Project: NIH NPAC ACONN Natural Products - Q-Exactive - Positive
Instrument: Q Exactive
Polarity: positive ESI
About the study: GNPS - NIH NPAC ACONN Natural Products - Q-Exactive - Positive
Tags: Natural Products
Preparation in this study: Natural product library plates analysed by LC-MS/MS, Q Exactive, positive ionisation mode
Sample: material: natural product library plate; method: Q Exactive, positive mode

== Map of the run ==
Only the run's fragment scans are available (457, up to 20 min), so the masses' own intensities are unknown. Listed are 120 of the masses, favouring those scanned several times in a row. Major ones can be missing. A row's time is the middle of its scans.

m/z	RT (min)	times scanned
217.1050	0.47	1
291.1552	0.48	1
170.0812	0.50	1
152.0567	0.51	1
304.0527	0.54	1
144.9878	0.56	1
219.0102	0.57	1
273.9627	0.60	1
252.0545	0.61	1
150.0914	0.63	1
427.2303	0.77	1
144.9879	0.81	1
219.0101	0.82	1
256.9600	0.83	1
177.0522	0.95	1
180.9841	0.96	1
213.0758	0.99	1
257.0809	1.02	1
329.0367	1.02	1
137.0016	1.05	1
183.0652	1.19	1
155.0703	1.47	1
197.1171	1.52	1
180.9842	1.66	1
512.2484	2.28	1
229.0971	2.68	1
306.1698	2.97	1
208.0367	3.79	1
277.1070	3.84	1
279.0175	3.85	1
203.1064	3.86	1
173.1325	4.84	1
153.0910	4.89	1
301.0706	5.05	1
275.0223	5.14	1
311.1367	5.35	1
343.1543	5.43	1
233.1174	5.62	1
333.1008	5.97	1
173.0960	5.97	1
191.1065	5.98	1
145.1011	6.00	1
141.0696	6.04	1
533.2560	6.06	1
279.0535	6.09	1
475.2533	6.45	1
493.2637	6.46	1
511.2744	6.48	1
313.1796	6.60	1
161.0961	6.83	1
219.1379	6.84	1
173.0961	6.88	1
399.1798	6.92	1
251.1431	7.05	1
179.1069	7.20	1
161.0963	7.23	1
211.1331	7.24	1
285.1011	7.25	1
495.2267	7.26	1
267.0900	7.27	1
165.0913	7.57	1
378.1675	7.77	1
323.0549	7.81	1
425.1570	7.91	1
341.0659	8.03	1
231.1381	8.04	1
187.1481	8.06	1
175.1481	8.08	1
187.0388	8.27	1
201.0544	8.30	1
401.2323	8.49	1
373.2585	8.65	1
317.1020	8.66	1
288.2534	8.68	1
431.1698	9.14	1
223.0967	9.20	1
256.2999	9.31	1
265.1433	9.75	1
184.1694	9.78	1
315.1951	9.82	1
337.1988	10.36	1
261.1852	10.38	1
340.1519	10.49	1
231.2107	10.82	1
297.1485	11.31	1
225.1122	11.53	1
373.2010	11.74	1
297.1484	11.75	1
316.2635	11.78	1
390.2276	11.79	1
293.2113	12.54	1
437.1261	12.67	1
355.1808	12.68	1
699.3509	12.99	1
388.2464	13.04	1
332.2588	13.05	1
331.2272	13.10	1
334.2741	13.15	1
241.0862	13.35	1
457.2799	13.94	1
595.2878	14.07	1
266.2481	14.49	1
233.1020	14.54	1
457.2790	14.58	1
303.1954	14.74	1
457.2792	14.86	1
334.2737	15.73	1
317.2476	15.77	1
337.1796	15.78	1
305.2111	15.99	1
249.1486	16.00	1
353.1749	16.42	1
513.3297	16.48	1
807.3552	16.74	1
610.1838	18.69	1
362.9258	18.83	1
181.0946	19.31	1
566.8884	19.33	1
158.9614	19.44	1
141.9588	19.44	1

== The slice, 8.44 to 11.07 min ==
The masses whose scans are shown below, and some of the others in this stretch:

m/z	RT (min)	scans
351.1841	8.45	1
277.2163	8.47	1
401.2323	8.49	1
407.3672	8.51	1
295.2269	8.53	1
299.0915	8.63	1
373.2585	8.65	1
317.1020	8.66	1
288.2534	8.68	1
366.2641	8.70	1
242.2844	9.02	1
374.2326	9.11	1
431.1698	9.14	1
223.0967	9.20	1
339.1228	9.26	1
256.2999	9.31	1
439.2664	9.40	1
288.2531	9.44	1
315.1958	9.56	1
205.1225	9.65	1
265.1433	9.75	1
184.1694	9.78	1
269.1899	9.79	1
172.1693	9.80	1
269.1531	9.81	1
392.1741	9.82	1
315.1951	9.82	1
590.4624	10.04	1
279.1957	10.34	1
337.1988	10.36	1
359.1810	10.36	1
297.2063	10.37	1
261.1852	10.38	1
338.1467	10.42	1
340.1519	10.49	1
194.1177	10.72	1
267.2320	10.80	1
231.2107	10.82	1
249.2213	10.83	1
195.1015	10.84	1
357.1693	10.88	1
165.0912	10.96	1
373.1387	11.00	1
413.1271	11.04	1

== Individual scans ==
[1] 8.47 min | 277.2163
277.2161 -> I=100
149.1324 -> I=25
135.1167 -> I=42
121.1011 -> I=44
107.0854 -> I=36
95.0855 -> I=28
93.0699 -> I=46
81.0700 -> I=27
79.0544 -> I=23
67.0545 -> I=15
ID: The ion is C18H29O2+. Estimated probability 1.00.
Peaks: m/z 67.0545 C5H7+ | m/z 79.0544 C6H7+ | m/z 81.0700 C6H9+ | m/z 93.0699 C7H9+ | m/z 95.0855 C7H11+ | m/z 107.0854 C8H11+ | m/z 121.1011 C9H13+ | m/z 135.1167 C10H15+ | m/z 149.1324 C11H17+ | m/z 277.2161 C18H29O2+ (precursor)

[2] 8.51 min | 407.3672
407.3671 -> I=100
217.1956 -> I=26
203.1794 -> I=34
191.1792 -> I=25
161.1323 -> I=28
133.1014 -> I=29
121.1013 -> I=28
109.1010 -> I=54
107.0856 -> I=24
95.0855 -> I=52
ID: The ion is C30H47+. Estimated probability 0.97.
Peaks: m/z 95.0855 C7H11+ | m/z 107.0856 C8H11+ | m/z 109.1010 C8H13+ | m/z 121.1013 C9H13+ | m/z 133.1014 C10H13+ | m/z 161.1323 C12H17+ | m/z 191.1792 C14H23+ | m/z 203.1794 C15H23+ | m/z 217.1956 C16H25+ | m/z 407.3671 C30H47+ (precursor)

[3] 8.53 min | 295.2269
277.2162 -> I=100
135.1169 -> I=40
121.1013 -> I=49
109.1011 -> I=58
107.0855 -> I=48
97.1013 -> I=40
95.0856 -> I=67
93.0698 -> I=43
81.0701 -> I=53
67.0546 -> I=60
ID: The ion is C18H31O3+. Estimated probability 1.00.
Peaks: m/z 67.0546 C5H7+ | m/z 81.0701 C6H9+ | m/z 93.0698 C7H9+ | m/z 95.0856 C7H11+ | m/z 97.1013 C7H13+ | m/z 107.0855 C8H11+ | m/z 109.1011 C8H13+ | m/z 121.1013 C9H13+ | m/z 135.1169 C10H15+ | m/z 277.2162 C18H29O2+ (loss of H2O)

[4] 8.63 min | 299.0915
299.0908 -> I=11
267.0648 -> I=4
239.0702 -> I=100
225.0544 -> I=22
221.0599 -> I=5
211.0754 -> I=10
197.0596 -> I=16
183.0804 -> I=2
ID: The ion is C17H15O5+. Estimated probability 1.00.
Peaks: m/z 197.0596 C13H9O2+ | m/z 211.0754 C14H11O2+ (loss of C3H4O3) | m/z 221.0599 C15H9O2+ (loss of C2H6O3) | m/z 225.0544 C14H9O3+ (loss of C3H6O2) | m/z 239.0702 C15H11O3+ (loss of C2H4O2) | m/z 299.0908 C17H15O5+ (precursor)

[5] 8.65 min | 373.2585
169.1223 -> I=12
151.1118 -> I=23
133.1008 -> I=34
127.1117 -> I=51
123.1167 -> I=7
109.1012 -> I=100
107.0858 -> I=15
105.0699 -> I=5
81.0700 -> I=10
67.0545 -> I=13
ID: The ion is C20H37O6+. Estimated probability 1.00.
Peaks: m/z 67.0545 C5H7+ | m/z 81.0700 C6H9+ | m/z 105.0699 C8H9+ | m/z 107.0858 C8H11+ | m/z 109.1012 C8H13+ | m/z 123.1167 C9H15+ | m/z 127.1117 C8H15O+ | m/z 133.1008 C10H13+ | m/z 151.1118 C10H15O+ | m/z 169.1223 C10H17O2+
Possible structures (probability): verbalactone, CCCCCC1CC(O)CC(=O)OC(CCCCC)CC(O)CC(=O)O1 as [M+H]+: 0.09 | 4-Hydroxy-10-methyl-2-oxecanone, CC1CCCCCC(O)CC(=O)O1 as [2M+H]+: 0.04 | 4-hydroxy-6-(3-methylbutyl)oxan-2-one, CC(C)CCC1CC(O)CC(=O)O1 as [2M+H]+: 0.04 | 4-hydroxy-6-pentyloxan-2-one, CCCCCC1CC(O)CC(=O)O1 as [2M+H]+: 0.03 | none of these: 0.80

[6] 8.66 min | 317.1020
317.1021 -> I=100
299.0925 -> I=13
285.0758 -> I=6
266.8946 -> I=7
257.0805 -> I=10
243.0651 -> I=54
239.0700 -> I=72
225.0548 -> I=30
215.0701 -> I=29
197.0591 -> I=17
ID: Likely formula C17H16O6 ([M+H]+, ion C17H17O6+). Estimated probability 0.78. Likely class: Naphthopyrans.
Peaks: m/z 197.0591 C13H9O2+ | m/z 215.0701 C13H11O3+ | m/z 225.0548 C14H9O3+ (loss of C3H8O3) | m/z 239.0700 C15H11O3+ (loss of C2H6O3) | m/z 243.0651 C14H11O4+ (loss of C3H6O2) | m/z 257.0805 C15H13O4+ (loss of C2H4O2) | m/z 285.0758 C16H13O5+ (loss of CH4O) | m/z 317.1021 C17H17O6+ (precursor)
Possible structures for C17H16O6 [M+H]+ (probability): COC(=O)CC1CC2=C(C(=O)c3cccc(O)c3C2=O)C(C)O1: 0.37 | COC(=O)CC1CC2=C(C(=O)c3c(O)cccc3C2=O)C(C)O1: 0.28 | COC(=O)CC1Cc2cc3c(c(O)c2C(C)O1)C(=O)C=CC3=O: 0.08 | none of these: 0.27

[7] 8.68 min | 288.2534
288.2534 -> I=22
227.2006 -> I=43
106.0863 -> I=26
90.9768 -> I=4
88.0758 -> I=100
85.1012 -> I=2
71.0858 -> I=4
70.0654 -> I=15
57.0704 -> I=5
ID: C16H33NO3, seen as [M+H]+. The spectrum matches Lauryl diethanolamide, CCCCCCCCCCCC(=O)N(CCO)CCO (MSI level 2). Chain isomers are possible. Class: Lipids and lipid-like molecules / Fatty Acyls.
Peaks: m/z 70.0654 C4H8N+ | m/z 71.0858 C5H11+ | m/z 85.1012 C6H13+ | m/z 88.0758 C4H10NO+ | m/z 106.0863 C4H12NO2+ | m/z 227.2006 C14H27O2+ (loss of C2H7NO) | m/z 288.2534 C16H34NO3+ (precursor)

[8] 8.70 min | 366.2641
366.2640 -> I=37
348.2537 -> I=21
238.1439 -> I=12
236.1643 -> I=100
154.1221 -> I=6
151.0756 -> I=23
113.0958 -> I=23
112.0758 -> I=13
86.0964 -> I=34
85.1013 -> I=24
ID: The ion is C21H36NO4+. Estimated probability 0.99.
Peaks: m/z 85.1013 C6H13+ | m/z 86.0964 C5H12N+ | m/z 112.0758 C6H10NO+ | m/z 113.0958 C7H13O+ | m/z 151.0756 C9H11O2+ | m/z 154.1221 C9H16NO+ | m/z 236.1643 C14H22NO2+ | m/z 238.1439 C13H20NO3+ | m/z 348.2537 C21H34NO3+ (loss of H2O) | m/z 366.2640 C21H36NO4+ (precursor)

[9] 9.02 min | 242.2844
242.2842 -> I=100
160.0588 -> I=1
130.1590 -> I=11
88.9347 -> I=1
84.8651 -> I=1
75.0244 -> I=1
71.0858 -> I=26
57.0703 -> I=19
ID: The ion is C16H36N+. Estimated probability 1.00. Likely class: Organonitrogen compounds.
Peaks: m/z 57.0703 C4H9+ | m/z 71.0858 C5H11+ | m/z 130.1590 C8H20N+ | m/z 242.2842 C16H36N+ (precursor)

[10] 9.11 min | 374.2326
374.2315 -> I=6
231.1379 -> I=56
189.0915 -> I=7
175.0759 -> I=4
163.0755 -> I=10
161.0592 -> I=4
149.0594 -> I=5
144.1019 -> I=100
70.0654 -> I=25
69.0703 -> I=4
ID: The ion is C22H32NO4+. Estimated probability 0.95.
Peaks: m/z 70.0654 C4H8N+ | m/z 144.1019 C7H14NO2+ | m/z 149.0594 C9H9O2+ | m/z 161.0592 C10H9O2+ | m/z 163.0755 C10H11O2+ | m/z 175.0759 C11H11O2+ | m/z 189.0915 C12H13O2+ | m/z 231.1379 C15H19O2+ | m/z 374.2315 C22H32NO4+ (precursor)

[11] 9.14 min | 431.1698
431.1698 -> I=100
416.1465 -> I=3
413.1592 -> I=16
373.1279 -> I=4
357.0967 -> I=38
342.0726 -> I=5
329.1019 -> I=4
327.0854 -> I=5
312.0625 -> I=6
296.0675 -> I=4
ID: The ion is C23H27O8+. Estimated probability 0.99.
Peaks: m/z 312.0625 C17H12O6+• | m/z 327.0854 C18H15O6+ | m/z 329.1019 C18H17O6+ | m/z 342.0726 C18H14O7+• | m/z 357.0967 C19H17O7+ (loss of C4H10O) | m/z 373.1279 C20H21O7+ (loss of C3H6O) | m/z 413.1592 C23H25O7+ (loss of H2O) | m/z 431.1698 C23H27O8+ (precursor)

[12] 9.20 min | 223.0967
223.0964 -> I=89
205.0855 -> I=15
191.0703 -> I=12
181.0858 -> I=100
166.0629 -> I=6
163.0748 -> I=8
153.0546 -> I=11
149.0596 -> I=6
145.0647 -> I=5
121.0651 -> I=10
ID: The ion is C12H15O4+. Estimated probability 1.00.
Peaks: m/z 121.0651 C8H9O+ | m/z 145.0647 C10H9O+ (loss of C2H6O3) | m/z 149.0596 C9H9O2+ (loss of C3H6O2) | m/z 153.0546 C8H9O3+ (loss of C4H6O) | m/z 163.0748 C10H11O2+ (loss of C2H4O2) | m/z 181.0858 C10H13O3+ (loss of C2H2O) | m/z 191.0703 C11H11O3+ (loss of CH4O) | m/z 205.0855 C12H13O3+ (loss of H2O) | m/z 223.0964 C12H15O4+ (precursor)

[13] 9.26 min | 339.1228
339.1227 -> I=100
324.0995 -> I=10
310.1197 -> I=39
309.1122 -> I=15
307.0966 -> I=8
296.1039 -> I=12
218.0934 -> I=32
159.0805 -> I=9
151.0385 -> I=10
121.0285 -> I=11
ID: The ion is C20H19O5+. Estimated probability 0.98.
Peaks: m/z 121.0285 C7H5O2+ | m/z 151.0385 C8H7O3+ | m/z 159.0805 C11H11O+ | m/z 218.0934 C13H14O3+• | m/z 296.1039 C18H16O4+• | m/z 307.0966 C19H15O4+ (loss of CH4O) | m/z 309.1122 C19H17O4+ (loss of CH2O) | m/z 310.1197 C19H18O4+• | m/z 324.0995 C19H16O5+• | m/z 339.1227 C20H19O5+ (precursor)

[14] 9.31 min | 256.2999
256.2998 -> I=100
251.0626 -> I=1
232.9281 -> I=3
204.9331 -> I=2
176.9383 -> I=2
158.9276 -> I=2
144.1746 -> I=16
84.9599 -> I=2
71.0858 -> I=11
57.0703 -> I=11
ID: The ion is C17H38N+. Estimated probability 1.00. Likely class: Organonitrogen compounds.
Peaks: m/z 57.0703 C4H9+ | m/z 71.0858 C5H11+ | m/z 144.1746 C9H22N+ | m/z 256.2998 C17H38N+ (precursor)

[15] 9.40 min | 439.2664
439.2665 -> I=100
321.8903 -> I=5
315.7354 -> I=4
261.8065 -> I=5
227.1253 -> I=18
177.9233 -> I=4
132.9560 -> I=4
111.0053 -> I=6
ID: Ion formula probably C22H40NaO7+. Estimated probability 0.62.
Peaks: m/z 111.0053 C3H4NaO3+ | m/z 227.1253 C10H20NaO4+ | m/z 439.2665 C22H40NaO7+ (precursor)

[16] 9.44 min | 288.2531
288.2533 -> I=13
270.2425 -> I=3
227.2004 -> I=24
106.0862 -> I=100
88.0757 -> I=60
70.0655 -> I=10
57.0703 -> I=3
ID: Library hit: Lauryl diethanolamide; C16H33NO3; [M+H]+; CCCCCCCCCCCC(=O)N(CCO)CCO. The spectrum does not place double bonds or branches.
Peaks: m/z 57.0703 C4H9+ | m/z 70.0655 C4H8N+ | m/z 88.0757 C4H10NO+ | m/z 106.0862 C4H12NO2+ | m/z 227.2004 C14H27O2+ (loss of C2H7NO) | m/z 270.2425 C16H32NO2+ (loss of H2O) | m/z 288.2533 C16H34NO3+ (precursor)

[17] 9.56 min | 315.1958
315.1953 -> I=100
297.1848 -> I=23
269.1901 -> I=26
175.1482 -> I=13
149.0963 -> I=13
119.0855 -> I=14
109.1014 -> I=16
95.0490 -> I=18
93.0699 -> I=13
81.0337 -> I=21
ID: The ion is C20H27O3+. Estimated probability 1.00. Likely class: Prenol lipids.
Peaks: m/z 81.0337 C5H5O+ | m/z 93.0699 C7H9+ | m/z 95.0490 C6H7O+ | m/z 109.1014 C8H13+ | m/z 119.0855 C9H11+ | m/z 149.0963 C10H13O+ | m/z 175.1482 C13H19+ | m/z 269.1901 C19H25O+ (loss of CH2O2) | m/z 297.1848 C20H25O2+ (loss of H2O) | m/z 315.1953 C20H27O3+ (precursor)

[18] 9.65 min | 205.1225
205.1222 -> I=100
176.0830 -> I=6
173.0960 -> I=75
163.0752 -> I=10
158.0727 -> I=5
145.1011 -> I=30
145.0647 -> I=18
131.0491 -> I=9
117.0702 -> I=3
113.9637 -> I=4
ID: The ion is C13H17O2+. Estimated probability 1.00.
Peaks: m/z 117.0702 C9H9+ (loss of C4H8O2) | m/z 131.0491 C9H7O+ (loss of C4H10O) | m/z 145.0647 C10H9O+ (loss of C3H8O) | m/z 145.1011 C11H13+ (loss of C2H4O2) | m/z 163.0752 C10H11O2+ (loss of C3H6) | m/z 173.0960 C12H13O+ (loss of CH4O) | m/z 205.1222 C13H17O2+ (precursor)

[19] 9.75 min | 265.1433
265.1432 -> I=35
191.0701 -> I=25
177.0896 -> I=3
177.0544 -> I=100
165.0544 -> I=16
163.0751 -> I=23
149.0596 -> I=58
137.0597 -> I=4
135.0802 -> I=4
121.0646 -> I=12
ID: The ion is C15H21O4+. Estimated probability 1.00.
Peaks: m/z 121.0646 C8H9O+ | m/z 135.0802 C9H11O+ | m/z 137.0597 C8H9O2+ | m/z 149.0596 C9H9O2+ | m/z 163.0751 C10H11O2+ | m/z 165.0544 C9H9O3+ | m/z 177.0544 C10H9O3+ (loss of C5H12O) | m/z 191.0701 C11H11O3+ (loss of C4H10O) | m/z 265.1432 C15H21O4+ (precursor)

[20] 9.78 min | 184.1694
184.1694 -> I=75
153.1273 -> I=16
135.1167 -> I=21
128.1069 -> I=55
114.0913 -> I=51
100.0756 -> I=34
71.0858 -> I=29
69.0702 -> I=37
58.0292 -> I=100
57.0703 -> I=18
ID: Probably FA 10:1 amide of methylamine, C11H21NO, as [M+H]+. Estimated probability 0.74.
Peaks: m/z 57.0703 C4H9+ | m/z 58.0292 C2H4NO+ | m/z 69.0702 C5H9+ | m/z 71.0858 C5H11+ | m/z 100.0756 C5H10NO+ (loss of C6H12) | m/z 114.0913 C6H12NO+ (loss of C5H10) | m/z 128.1069 C7H14NO+ (loss of C4H8) | m/z 135.1167 C10H15+ | m/z 153.1273 C10H17O+ (loss of CH5N) | m/z 184.1694 C11H22NO+ (precursor)

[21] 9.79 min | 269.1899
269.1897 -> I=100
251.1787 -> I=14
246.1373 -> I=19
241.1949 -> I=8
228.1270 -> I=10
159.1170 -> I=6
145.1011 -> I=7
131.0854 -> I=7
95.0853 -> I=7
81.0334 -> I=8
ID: The ion is C19H25O+. Estimated probability 0.99.
Peaks: m/z 81.0334 C5H5O+ | m/z 95.0853 C7H11+ | m/z 131.0854 C10H11+ | m/z 145.1011 C11H13+ | m/z 159.1170 C12H15+ | m/z 241.1949 C18H25+ (loss of CO) | m/z 251.1787 C19H23+ (loss of H2O) | m/z 269.1897 C19H25O+ (precursor)

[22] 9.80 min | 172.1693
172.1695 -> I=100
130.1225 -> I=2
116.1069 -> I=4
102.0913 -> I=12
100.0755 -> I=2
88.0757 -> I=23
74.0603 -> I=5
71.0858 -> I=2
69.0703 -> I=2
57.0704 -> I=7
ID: [M+H]+ of C10H21NO, probably Decanamide, CCCCCCCCCC(N)=O. Estimated probability 0.74.
Peaks: m/z 57.0704 C4H9+ from *CCCC | m/z 69.0703 C5H9+ | m/z 71.0858 C5H11+ from *CCCCC | m/z 74.0603 C3H8NO+ (loss of C7H14) | m/z 88.0757 C4H10NO+ from *CCCC(N)=O | m/z 100.0755 C5H10NO+ from *CCCCC(N)=O | m/z 102.0913 C5H12NO+ from *CCCCC(N)=O | m/z 116.1069 C6H14NO+ from *CCCCCC(N)=O | m/z 130.1225 C7H16NO+ (loss of C3H6) | m/z 172.1695 C10H22NO+ (precursor)
Possible structures for C10H21NO [M+H]+ (probability): Decanamide, CCCCCCCCCC(N)=O: 0.74 | none of these: 0.26

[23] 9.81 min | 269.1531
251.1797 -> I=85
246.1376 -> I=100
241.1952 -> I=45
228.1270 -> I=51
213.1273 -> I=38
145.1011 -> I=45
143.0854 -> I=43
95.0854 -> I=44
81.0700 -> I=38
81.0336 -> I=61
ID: Ion formula probably C18H21O2+. Possibly formed in the source. Estimated probability 0.88.
Peaks: m/z 81.0336 C5H5O+ | m/z 81.0700 C6H9+ | m/z 95.0854 C7H11+ | m/z 143.0854 C11H11+ | m/z 145.1011 C11H13+ | m/z 213.1273 C15H17O+ (loss of C3H4O)

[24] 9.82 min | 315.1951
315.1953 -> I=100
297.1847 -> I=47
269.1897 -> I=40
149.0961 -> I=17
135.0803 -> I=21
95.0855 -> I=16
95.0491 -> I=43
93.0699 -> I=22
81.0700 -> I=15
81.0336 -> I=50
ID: The ion is C20H27O3+. Estimated probability 1.00. Likely class: Prenol lipids.
Peaks: m/z 81.0336 C5H5O+ | m/z 81.0700 C6H9+ | m/z 93.0699 C7H9+ | m/z 95.0491 C6H7O+ | m/z 95.0855 C7H11+ | m/z 135.0803 C9H11O+ | m/z 149.0961 C10H13O+ | m/z 269.1897 C19H25O+ (loss of CH2O2) | m/z 297.1847 C20H25O2+ (loss of H2O) | m/z 315.1953 C20H27O3+ (precursor)

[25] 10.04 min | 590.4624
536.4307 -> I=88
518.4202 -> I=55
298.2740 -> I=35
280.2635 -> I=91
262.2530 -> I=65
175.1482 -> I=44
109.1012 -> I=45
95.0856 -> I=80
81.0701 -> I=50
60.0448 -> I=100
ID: Ion formula probably C32H64NO8+. Estimated probability 0.69.
Peaks: m/z 60.0448 C2H6NO+ | m/z 81.0701 C6H9+ | m/z 95.0856 C7H11+ | m/z 109.1012 C8H13+ | m/z 175.1482 C13H19+ | m/z 262.2530 C18H32N+ | m/z 280.2635 C18H34NO+ | m/z 298.2740 C18H36NO2+ | m/z 518.4202 C32H56NO4+ | m/z 536.4307 C32H58NO5+ (loss of 3 H2O)

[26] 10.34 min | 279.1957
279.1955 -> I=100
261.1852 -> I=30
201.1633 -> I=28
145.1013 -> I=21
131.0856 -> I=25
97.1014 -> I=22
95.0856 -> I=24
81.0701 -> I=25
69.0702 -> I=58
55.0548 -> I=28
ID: Ion formula probably C17H27O3+. Estimated probability 0.87.
Peaks: m/z 55.0548 C4H7+ | m/z 69.0702 C5H9+ | m/z 81.0701 C6H9+ | m/z 95.0856 C7H11+ | m/z 97.1014 C7H13+ | m/z 131.0856 C10H11+ | m/z 145.1013 C11H13+ | m/z 201.1633 C15H21+ (loss of C2H6O3) | m/z 261.1852 C17H25O2+ (loss of H2O) | m/z 279.1955 C17H27O3+ (precursor)

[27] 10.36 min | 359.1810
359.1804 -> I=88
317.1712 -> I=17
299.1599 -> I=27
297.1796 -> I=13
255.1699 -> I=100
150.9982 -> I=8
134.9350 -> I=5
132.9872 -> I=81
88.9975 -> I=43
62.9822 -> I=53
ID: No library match. No formula scored well. Neutral losses: C2H2O to 317.1712, C2H4O2 to 299.1599.

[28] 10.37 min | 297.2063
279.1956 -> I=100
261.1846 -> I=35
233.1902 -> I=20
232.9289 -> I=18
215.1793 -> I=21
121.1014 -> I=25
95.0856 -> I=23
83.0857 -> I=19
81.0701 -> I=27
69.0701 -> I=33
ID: The ion is C17H29O4+. Estimated probability 0.95.
Peaks: m/z 69.0701 C5H9+ | m/z 81.0701 C6H9+ | m/z 83.0857 C6H11+ | m/z 95.0856 C7H11+ | m/z 121.1014 C9H13+ | m/z 215.1793 C16H23+ | m/z 233.1902 C16H25O+ (loss of CH2O2 + H2O) | m/z 261.1846 C17H25O2+ (loss of 2 H2O) | m/z 279.1956 C17H27O3+ (loss of H2O)

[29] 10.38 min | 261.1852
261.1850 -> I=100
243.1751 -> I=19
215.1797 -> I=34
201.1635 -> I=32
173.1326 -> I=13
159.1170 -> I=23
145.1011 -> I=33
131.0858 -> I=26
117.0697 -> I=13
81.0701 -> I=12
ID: The ion is C17H25O2+. Estimated probability 0.99.
Peaks: m/z 81.0701 C6H9+ | m/z 117.0697 C9H9+ | m/z 131.0858 C10H11+ | m/z 145.1011 C11H13+ | m/z 159.1170 C12H15+ | m/z 173.1326 C13H17+ (loss of C4H8O2) | m/z 201.1635 C15H21+ (loss of C2H4O2) | m/z 215.1797 C16H23+ (loss of CH2O2) | m/z 243.1751 C17H23O+ (loss of H2O) | m/z 261.1850 C17H25O2+ (precursor)

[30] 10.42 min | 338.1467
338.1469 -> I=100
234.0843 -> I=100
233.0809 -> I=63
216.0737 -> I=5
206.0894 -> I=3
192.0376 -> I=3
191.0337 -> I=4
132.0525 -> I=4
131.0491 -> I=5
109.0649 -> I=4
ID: The ion is C21H21O4+. The selected precursor is its M+1 isotope peak.

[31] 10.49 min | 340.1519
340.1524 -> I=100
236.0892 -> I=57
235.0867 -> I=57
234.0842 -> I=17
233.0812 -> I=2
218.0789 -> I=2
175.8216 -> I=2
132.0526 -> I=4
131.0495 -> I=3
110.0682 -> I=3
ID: Ion formula probably C18H23NNaO4+.

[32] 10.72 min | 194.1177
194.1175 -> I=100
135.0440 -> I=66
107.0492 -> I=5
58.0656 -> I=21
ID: Tentatively (4-carboxyphenyl)methyl-trimethylazanium, C[N+](C)(C)Cc1ccc(C(=O)O)cc1 (C11H16NO2, [M]+). Estimated probability 0.58.
Peaks: m/z 58.0656 C3H8N+ | m/z 107.0492 C7H7O+ (loss of C4H9NO) | m/z 135.0440 C8H7O2+ (loss of C3H9N) | m/z 194.1175 C11H16NO2+ (precursor)
Possible structures for C11H16NO2 [M]+ (probability): (4-carboxyphenyl)methyl-trimethylazanium, C[N+](C)(C)Cc1ccc(C(=O)O)cc1: 0.58 | (3-carboxyphenyl)methyl-trimethylazanium, C[N+](C)(C)Cc1cccc(C(=O)O)c1: 0.06 | none of these: 0.36

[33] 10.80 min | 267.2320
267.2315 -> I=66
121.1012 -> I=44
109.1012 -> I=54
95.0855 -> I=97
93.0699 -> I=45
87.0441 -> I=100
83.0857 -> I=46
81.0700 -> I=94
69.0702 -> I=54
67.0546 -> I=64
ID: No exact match. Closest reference: FA 18:1 ([M+H-H2O]+ 265.2526), shifted by +1.9793 (+O -CH2). That gives C17H31O2+. The scaffold is a hypothesis.
Peaks: m/z 67.0546 C5H7+ | m/z 69.0702 C5H9+ | m/z 81.0700 C6H9+ | m/z 83.0857 C6H11+ | m/z 87.0441 C4H7O2+ | m/z 93.0699 C7H9+ | m/z 95.0855 C7H11+ | m/z 109.1012 C8H13+ | m/z 121.1012 C9H13+ | m/z 267.2315 C17H31O2+ (precursor)

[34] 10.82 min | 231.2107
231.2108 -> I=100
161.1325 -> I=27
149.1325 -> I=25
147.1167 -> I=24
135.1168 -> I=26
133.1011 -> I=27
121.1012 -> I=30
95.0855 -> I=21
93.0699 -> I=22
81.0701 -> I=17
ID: The ion is C17H27+. Estimated probability 1.00.
Peaks: m/z 81.0701 C6H9+ | m/z 93.0699 C7H9+ | m/z 95.0855 C7H11+ | m/z 121.1012 C9H13+ | m/z 133.1011 C10H13+ (loss of C7H14) | m/z 135.1168 C10H15+ (loss of C7H12) | m/z 147.1167 C11H15+ (loss of C6H12) | m/z 149.1325 C11H17+ (loss of C6H10) | m/z 161.1325 C12H17+ (loss of C5H10) | m/z 231.2108 C17H27+ (precursor)

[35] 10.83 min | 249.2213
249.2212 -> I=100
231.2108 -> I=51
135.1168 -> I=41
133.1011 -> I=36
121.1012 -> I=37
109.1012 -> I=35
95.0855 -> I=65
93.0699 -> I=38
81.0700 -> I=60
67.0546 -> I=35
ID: The ion is C17H29O+. Estimated probability 1.00.
Peaks: m/z 67.0546 C5H7+ | m/z 81.0700 C6H9+ | m/z 93.0699 C7H9+ | m/z 95.0855 C7H11+ | m/z 109.1012 C8H13+ | m/z 121.1012 C9H13+ | m/z 133.1011 C10H13+ | m/z 135.1168 C10H15+ | m/z 231.2108 C17H27+ (loss of H2O) | m/z 249.2212 C17H29O+ (precursor)

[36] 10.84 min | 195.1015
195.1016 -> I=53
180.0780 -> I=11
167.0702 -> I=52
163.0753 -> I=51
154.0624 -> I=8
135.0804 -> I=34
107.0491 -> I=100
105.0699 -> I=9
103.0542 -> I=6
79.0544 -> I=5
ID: The ion is C11H15O3+. Estimated probability 1.00.
Peaks: m/z 79.0544 C6H7+ | m/z 103.0542 C8H7+ (loss of C3H8O3) | m/z 105.0699 C8H9+ (loss of C3H6O3) | m/z 107.0491 C7H7O+ (loss of C4H8O2) | m/z 135.0804 C9H11O+ (loss of C2H4O2) | m/z 163.0753 C10H11O2+ (loss of CH4O) | m/z 167.0702 C9H11O3+ (loss of C2H4) | m/z 180.0780 C10H12O3+• | m/z 195.1016 C11H15O3+ (precursor)

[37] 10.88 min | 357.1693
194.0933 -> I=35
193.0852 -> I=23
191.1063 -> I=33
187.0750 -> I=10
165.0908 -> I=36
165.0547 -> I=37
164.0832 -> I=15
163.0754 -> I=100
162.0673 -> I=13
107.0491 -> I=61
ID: The ion is C21H25O5+. Estimated probability 1.00. Likely class: Organooxygen compounds.
Peaks: m/z 107.0491 C7H7O+ | m/z 162.0673 C10H10O2+• | m/z 163.0754 C10H11O2+ | m/z 164.0832 C10H12O2+• | m/z 165.0547 C9H9O3+ | m/z 165.0908 C10H13O2+ | m/z 187.0750 C12H11O2+ | m/z 191.1063 C12H15O2+ | m/z 193.0852 C11H13O3+ | m/z 194.0933 C11H14O3+•

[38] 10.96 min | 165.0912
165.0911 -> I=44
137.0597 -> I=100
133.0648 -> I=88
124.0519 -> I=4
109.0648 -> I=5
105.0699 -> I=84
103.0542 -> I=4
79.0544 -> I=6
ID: Isoeugenol, C10H12O2, [M+H]+, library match (level 2). SMILES C(C)=Cc1ccc(O)c(OC)c1 A positional isomer or stereoisomer could give the same spectrum.
Peaks: m/z 105.0699 C8H9+ (loss of C2H4O2) | m/z 109.0648 C7H9O+ (loss of C3H4O) | m/z 133.0648 C9H9O+ (loss of CH4O) | m/z 137.0597 C8H9O2+ (loss of C2H4) | m/z 165.0911 C10H13O2+ (precursor)

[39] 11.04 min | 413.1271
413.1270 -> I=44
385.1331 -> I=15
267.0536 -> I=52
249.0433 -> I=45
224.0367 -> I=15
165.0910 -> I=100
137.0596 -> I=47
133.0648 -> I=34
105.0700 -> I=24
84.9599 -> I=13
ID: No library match. No formula scored well. Neutral losses: CO to 385.1331. Fragments with one fitting formula: 165.0910 C10H13O2+, 105.0700 C8H9+.

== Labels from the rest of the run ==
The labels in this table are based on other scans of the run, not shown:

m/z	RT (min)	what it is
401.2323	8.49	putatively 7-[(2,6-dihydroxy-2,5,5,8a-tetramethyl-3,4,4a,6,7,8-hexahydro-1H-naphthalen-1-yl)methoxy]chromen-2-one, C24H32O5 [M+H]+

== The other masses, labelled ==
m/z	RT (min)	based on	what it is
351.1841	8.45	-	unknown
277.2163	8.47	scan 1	C18H29O2+
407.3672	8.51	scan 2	C30H47+
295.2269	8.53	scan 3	C18H31O3+
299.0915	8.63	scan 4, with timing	probably [M+H-H2O]+ of the molecule that gives 317.1020 (C17H16O6)
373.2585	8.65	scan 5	C20H37O6+
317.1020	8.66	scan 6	probably C17H16O6 [M+H]+
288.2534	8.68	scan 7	putatively Lauryl diethanolamide or an isomer, C16H33NO3 [M+H]+, usually a lab contaminant
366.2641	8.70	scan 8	C21H36NO4+
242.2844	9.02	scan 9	C16H36N+
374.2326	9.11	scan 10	C22H32NO4+
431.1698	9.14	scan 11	C23H27O8+
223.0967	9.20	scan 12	C12H15O4+
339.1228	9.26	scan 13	C20H19O5+
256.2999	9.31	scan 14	C17H38N+
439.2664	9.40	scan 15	tentatively C22H40NaO7+
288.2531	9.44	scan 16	putatively Lauryl diethanolamide or an isomer, C16H33NO3 [M+H]+, usually a lab contaminant
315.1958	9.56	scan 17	C20H27O3+
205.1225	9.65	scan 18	C13H17O2+
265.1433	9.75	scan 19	C15H21O4+
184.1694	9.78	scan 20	likely FA 10:1 amide of methylamine, C11H21NO [M+H]+
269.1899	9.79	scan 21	C19H25O+
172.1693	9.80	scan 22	likely Decanamide, C10H21NO [M+H]+
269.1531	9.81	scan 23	tentatively C18H21O2+
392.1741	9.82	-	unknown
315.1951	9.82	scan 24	C20H27O3+
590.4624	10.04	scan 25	tentatively C32H64NO8+
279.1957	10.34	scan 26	tentatively C17H27O3+
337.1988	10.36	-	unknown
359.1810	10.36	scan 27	unknown
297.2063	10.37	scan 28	C17H29O4+
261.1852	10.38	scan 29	C17H25O2+
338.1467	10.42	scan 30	perhaps an isotope peak of C21H21O4+
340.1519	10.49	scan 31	tentatively C18H23NNaO4+
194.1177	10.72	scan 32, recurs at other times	tentatively (4-carboxyphenyl)methyl-trimethylazanium, C11H16NO2 [M]+, usually a lab contaminant (perhaps background, or a peak's tail)
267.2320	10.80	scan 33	C17H31O2+
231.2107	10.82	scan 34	C17H27+
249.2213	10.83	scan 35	C17H29O+
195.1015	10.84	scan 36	C11H15O3+
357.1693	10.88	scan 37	C21H25O5+
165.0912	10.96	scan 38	putatively Isoeugenol, C10H12O2 [M+H]+
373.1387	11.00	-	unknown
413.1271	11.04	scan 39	unknown

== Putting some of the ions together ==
- At 8.66 min, 2 masses probably come from one molecule, C17H16O6: 317.1020 [M+H]+ and 299.0915 [M+H-H2O]+.